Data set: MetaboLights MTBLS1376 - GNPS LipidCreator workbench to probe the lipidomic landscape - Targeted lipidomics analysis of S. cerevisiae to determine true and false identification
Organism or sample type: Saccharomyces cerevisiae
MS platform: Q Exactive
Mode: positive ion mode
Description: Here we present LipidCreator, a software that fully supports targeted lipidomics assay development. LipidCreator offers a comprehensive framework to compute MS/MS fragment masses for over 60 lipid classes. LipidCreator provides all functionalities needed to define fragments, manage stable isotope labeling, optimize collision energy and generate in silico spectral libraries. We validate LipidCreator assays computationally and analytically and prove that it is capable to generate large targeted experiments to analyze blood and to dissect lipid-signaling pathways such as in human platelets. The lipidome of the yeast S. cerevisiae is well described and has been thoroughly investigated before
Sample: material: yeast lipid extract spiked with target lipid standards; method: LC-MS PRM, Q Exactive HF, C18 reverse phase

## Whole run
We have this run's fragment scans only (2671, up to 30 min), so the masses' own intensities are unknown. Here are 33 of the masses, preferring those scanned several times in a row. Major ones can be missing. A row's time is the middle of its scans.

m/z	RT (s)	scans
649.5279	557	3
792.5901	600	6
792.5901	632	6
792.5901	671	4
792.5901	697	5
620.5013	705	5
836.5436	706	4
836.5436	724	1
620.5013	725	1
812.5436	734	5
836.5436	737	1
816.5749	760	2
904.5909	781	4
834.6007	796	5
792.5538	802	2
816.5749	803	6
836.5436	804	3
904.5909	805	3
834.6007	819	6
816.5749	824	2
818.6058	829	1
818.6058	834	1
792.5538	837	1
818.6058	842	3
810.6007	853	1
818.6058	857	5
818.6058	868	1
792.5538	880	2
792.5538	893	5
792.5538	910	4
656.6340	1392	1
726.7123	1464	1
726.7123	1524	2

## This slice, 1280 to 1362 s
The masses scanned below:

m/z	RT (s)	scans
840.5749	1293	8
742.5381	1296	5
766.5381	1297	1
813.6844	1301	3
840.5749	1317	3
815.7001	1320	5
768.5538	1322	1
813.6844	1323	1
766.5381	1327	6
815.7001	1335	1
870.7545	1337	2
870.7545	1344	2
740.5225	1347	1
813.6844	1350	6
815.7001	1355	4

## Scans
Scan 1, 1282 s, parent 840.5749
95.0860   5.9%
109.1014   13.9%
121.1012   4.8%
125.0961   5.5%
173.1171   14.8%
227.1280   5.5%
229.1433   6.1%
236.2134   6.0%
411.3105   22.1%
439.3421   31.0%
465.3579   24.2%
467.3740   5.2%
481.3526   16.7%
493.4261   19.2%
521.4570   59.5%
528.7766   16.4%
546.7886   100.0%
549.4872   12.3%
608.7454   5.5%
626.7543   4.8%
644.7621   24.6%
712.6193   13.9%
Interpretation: By mass alone: 173.1171 C9H17O3+, 125.0961 C8H13O+, 109.1014 C8H13+, 95.0860 C7H11+. No formula scored well. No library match.

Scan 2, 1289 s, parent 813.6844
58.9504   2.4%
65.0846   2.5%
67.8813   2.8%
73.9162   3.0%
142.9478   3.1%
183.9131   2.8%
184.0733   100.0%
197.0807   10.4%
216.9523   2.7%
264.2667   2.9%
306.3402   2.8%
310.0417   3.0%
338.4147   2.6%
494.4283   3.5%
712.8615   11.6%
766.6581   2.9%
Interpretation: sphingomyelin; SM 42:2;O2; C47H93N2O6P; [M+H]+. Only the total of carbons and double bonds is known.
Peak assignments: 184.0733 C5H15NO4P+

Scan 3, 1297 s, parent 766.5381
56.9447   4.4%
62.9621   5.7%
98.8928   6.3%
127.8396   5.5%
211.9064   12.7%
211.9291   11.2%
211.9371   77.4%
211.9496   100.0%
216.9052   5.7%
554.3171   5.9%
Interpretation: Tentative composition C43H77NO8P+. The call may need more than this one scan. Some main peaks are unassigned, so the spectrum may be mixed.

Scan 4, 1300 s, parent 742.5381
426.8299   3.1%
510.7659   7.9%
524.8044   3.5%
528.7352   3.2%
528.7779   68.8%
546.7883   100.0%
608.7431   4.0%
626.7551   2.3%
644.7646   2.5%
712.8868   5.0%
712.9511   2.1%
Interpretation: Tentative composition C41H77NO8P+. The call may need more than this one scan. Some main peaks are unassigned, so the spectrum may be mixed.

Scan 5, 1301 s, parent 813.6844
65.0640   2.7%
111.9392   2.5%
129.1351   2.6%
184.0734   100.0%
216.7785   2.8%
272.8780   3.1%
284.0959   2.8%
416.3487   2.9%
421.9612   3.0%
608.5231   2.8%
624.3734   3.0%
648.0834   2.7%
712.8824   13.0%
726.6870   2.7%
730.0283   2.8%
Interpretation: Fragments are those of a sphingomyelin. Mass fits SM 42:2;O2, C47H93N2O6P, as [M+H]+.
Peak assignments: 184.0734 C5H15NO4P+

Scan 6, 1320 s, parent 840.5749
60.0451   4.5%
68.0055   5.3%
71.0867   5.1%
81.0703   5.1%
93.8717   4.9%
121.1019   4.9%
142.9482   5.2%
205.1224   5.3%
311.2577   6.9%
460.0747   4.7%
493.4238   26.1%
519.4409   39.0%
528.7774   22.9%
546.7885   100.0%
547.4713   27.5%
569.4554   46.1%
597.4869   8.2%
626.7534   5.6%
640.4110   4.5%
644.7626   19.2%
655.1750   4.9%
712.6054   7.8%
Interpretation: Tentative composition C46H83NO10P+. A better scan would help confirm this. Some main peaks are unassigned, so the spectrum may be mixed.

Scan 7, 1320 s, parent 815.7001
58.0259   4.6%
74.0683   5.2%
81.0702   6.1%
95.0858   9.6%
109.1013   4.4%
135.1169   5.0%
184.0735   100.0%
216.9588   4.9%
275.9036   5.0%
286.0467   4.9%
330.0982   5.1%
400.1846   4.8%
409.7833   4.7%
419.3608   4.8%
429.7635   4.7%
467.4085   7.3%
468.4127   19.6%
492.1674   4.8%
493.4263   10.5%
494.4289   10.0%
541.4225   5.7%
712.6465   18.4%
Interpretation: Lipid: SM 42:1;O2 (C47H95N2O6P, [M+H]+). Sum composition; the individual chains are not resolved.
Peak assignments: 184.0735 C5H15NO4P+; 135.1169 C10H15+; 109.1013 C8H13+; 95.0858 C7H11+; 81.0702 C6H9+

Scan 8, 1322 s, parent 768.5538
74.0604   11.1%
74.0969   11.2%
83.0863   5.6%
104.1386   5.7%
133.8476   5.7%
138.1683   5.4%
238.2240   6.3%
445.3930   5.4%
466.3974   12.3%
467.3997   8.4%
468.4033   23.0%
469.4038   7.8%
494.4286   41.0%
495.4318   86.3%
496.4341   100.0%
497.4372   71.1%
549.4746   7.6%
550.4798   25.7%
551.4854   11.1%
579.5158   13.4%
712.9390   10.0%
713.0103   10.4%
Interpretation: Tentative composition C43H79NO8P+.

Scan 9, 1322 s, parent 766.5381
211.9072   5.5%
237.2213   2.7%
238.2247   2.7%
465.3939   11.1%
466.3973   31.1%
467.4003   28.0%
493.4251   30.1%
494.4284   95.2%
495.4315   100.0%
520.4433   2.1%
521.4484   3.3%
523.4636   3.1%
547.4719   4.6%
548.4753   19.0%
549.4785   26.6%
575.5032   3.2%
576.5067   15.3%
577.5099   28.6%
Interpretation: Tentative composition C43H77NO8P+.

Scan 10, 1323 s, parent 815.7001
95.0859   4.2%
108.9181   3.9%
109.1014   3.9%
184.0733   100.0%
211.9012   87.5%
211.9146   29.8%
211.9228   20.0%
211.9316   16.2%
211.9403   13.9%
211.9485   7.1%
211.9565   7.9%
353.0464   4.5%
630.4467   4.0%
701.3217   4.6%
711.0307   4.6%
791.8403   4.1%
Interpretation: SM 42:1;O2, C47H95N2O6P, [M+H]+; sphingomyelin by its class-specific fragments. Sum composition; the individual chains are not resolved.
Peak assignments: 184.0733 C5H15NO4P+; 95.0859 C7H11+

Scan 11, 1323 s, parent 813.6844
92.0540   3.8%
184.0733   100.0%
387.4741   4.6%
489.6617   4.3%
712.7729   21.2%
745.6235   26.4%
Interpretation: SM 42:2;O2, C47H93N2O6P, [M+H]+; sphingomyelin by its class-specific fragments.
Peak assignments: 745.6235 C42H86N2O6P+ loss of C5H8; 184.0733 C5H15NO4P+

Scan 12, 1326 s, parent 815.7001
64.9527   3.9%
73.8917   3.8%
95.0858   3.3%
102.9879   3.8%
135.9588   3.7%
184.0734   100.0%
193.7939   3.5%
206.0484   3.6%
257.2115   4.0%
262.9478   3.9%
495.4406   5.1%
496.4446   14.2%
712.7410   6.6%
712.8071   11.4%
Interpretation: [M+H]+ of SM 42:1;O2, C47H95N2O6P (rule-based lipid annotation). Only the total of carbons and double bonds is known.
Peak assignments: 257.2115 C15H29O3+; 184.0734 C5H15NO4P+

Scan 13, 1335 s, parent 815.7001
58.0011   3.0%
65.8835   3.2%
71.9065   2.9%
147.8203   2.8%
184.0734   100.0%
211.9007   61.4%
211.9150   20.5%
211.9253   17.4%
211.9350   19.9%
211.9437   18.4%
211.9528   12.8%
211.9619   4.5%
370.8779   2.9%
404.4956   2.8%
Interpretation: sphingomyelin; SM 42:1;O2; C47H95N2O6P; [M+H]+.
Peak assignments: 184.0734 C5H15NO4P+

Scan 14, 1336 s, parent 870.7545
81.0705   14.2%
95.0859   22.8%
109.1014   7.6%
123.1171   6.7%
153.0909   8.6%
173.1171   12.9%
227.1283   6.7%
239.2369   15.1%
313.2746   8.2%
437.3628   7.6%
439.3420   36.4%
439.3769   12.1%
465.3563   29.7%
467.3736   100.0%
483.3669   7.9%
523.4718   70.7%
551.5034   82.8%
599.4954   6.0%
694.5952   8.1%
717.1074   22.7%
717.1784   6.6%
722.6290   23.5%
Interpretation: Composition C55H100NO6+; not identified further. (p = 0.97). Likely class: Glycerolipids.
Peak assignments: 722.6290 C44H84NO6+; 551.5034 C35H67O4+; 523.4718 C33H63O4+; 467.3736 C28H51O5+; 439.3420 C26H47O5+; 437.3628 C27H49O4+; 313.2746 C19H37O3+; 239.2369 C16H31O+; 227.1283 C12H19O4+; 173.1171 C9H17O3+; 153.0909 C9H13O2+; 123.1171 C9H15+; 109.1014 C8H13+; 95.0859 C7H11+; 81.0705 C6H9+

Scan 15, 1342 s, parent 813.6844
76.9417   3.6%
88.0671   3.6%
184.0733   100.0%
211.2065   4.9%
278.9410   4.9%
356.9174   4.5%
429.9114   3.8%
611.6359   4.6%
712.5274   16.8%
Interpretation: Lipid: SM 42:2;O2 (C47H93N2O6P, [M+H]+). Sum composition; the individual chains are not resolved.
Peak assignments: 211.2065 C14H27O+; 184.0733 C5H15NO4P+

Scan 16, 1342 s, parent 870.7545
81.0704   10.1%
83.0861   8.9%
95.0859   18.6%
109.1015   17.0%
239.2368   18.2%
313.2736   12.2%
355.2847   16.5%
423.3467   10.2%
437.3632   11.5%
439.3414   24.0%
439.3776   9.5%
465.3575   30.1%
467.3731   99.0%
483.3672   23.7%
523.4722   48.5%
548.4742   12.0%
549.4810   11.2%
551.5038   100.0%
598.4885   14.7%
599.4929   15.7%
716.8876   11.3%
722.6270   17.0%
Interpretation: Tentative composition C55H100NO6+.
Peak assignments: 599.4929 C38H65NO4+•; 551.5038 C35H67O4+; 523.4722 C33H63O4+; 483.3672 C28H51O6+; 467.3731 C28H51O5+; 465.3575 C28H49O5+; 439.3776 C27H51O4+; 439.3414 C26H47O5+; 437.3632 C27H49O4+; 423.3467 C26H47O4+; 355.2847 C21H39O4+; 313.2736 C19H37O3+; 239.2368 C16H31O+; 109.1015 C8H13+; 95.0859 C7H11+; 83.0861 C6H11+; 81.0704 C6H9+

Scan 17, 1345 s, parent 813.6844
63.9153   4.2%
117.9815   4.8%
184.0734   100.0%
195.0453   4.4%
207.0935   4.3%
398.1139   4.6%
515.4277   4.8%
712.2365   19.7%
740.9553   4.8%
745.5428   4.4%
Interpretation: Fragments are those of a sphingomyelin. Mass fits SM 42:2;O2, C47H93N2O6P, as [M+H]+. Sum composition; the individual chains are not resolved.
Peak assignments: 184.0734 C5H15NO4P+

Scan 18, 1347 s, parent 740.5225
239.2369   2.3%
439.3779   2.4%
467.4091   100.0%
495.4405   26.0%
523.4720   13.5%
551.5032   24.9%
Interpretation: Formula only (level 4): C41H74NO8P, [M+H]+.
Peak assignments: 551.5032 C35H67O4+; 523.4720 C33H63O4+; 495.4405 C31H59O4+; 467.4091 C29H55O4+

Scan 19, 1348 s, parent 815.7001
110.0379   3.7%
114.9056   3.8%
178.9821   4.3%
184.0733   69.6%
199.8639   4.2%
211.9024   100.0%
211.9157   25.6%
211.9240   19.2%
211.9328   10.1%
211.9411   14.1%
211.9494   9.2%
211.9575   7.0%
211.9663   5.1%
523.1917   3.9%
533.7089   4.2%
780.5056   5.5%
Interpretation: sphingomyelin; SM 42:1;O2; C47H95N2O6P; [M+H]+. Only the total of carbons and double bonds is known.
Peak assignments: 184.0733 C5H15NO4P+

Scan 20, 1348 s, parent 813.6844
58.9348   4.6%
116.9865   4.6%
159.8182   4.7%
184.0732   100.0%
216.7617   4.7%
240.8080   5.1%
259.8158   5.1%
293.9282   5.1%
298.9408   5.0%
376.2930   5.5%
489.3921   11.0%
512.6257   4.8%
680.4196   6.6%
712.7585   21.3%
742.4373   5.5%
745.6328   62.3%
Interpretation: Level 3: SM 42:2;O2 | C47H93N2O6P | [M+H]+.
Peak assignments: 184.0732 C5H15NO4P+

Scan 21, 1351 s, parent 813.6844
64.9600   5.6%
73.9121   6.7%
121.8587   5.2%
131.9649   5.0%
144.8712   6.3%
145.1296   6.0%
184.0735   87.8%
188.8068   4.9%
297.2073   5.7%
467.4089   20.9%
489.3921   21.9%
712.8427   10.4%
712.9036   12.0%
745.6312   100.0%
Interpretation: sphingomyelin; SM 42:2;O2; C47H93N2O6P; [M+H]+.
Peak assignments: 184.0735 C5H15NO4P+

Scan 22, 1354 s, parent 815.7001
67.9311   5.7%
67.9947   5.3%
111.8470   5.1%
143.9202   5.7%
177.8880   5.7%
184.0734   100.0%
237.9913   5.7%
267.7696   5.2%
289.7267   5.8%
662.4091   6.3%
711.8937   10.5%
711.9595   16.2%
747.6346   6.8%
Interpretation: sphingomyelin; SM 42:1;O2; C47H95N2O6P; [M+H]+. Sum composition; the individual chains are not resolved.
Peak assignments: 184.0734 C5H15NO4P+

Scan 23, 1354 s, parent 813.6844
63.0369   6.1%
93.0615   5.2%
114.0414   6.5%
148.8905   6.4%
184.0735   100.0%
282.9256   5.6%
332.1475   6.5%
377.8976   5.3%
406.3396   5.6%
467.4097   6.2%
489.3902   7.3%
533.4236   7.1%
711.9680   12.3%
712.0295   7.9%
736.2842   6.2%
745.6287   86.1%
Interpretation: SM 42:2;O2, C47H93N2O6P, [M+H]+; sphingomyelin by its class-specific fragments.
Peak assignments: 184.0735 C5H15NO4P+

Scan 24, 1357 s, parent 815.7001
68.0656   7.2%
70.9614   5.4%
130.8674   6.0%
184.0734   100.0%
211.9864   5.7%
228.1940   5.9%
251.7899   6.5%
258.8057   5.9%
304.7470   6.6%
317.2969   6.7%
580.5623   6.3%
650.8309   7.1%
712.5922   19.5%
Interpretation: [M+H]+ of SM 42:1;O2, C47H95N2O6P (rule-based lipid annotation).
Peak assignments: 184.0734 C5H15NO4P+

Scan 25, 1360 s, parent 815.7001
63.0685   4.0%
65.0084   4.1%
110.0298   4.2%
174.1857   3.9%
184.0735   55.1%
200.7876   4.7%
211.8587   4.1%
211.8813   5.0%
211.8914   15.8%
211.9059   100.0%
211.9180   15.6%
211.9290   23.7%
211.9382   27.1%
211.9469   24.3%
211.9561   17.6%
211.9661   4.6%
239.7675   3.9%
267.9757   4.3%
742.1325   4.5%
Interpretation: [M+H]+ of SM 42:1;O2, C47H95N2O6P (rule-based lipid annotation).
Peak assignments: 184.0735 C5H15NO4P+

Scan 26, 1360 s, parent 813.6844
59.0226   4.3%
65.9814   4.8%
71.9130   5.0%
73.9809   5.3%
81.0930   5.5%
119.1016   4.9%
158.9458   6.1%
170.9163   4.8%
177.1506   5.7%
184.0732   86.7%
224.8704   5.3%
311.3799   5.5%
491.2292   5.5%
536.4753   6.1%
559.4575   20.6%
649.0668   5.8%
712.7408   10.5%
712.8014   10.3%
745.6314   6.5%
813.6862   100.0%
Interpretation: Level 3: SM 42:2;O2 | C47H93N2O6P | [M+H]+.
Peak assignments: 813.6862 C47H94N2O6P+ (precursor); 184.0732 C5H15NO4P+

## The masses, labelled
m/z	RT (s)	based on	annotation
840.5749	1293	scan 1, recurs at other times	unlabelled (perhaps background, or a peak's tail)
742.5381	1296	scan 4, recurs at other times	tentatively C41H77NO8P+ (the spectrum may be mixed) (perhaps background, or a peak's tail)
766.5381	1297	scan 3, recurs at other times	tentatively C43H77NO8P+ (the spectrum may be mixed) (perhaps background, or a peak's tail)
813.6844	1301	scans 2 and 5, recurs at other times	SM 42:2;O2, C47H93N2O6P [M+H]+ (perhaps background, or a peak's tail)
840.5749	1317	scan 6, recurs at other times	tentatively C46H83NO10P+ (the spectrum may be mixed) (perhaps background, or a peak's tail)
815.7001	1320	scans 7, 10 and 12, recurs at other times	SM 42:1;O2, C47H95N2O6P [M+H]+ (perhaps background, or a peak's tail)
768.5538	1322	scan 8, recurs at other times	tentatively C43H79NO8P+ (perhaps background, or a peak's tail)
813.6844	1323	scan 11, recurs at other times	SM 42:2;O2, C47H93N2O6P [M+H]+ (perhaps background, or a peak's tail)
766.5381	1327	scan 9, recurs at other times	tentatively C43H77NO8P+ (perhaps background, or a peak's tail)
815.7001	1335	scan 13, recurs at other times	SM 42:1;O2, C47H95N2O6P [M+H]+ (perhaps background, or a peak's tail)
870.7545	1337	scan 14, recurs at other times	C55H100NO6+ (perhaps background, or a peak's tail)
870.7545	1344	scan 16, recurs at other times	tentatively C55H100NO6+ (perhaps background, or a peak's tail)
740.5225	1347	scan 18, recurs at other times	probably C41H74NO8P [M+H]+ (perhaps background, or a peak's tail)
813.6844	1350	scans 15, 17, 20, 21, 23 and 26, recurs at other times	SM 42:2;O2, C47H93N2O6P [M+H]+ (perhaps background, or a peak's tail)
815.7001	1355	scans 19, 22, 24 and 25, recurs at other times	SM 42:1;O2, C47H95N2O6P [M+H]+ (perhaps background, or a peak's tail)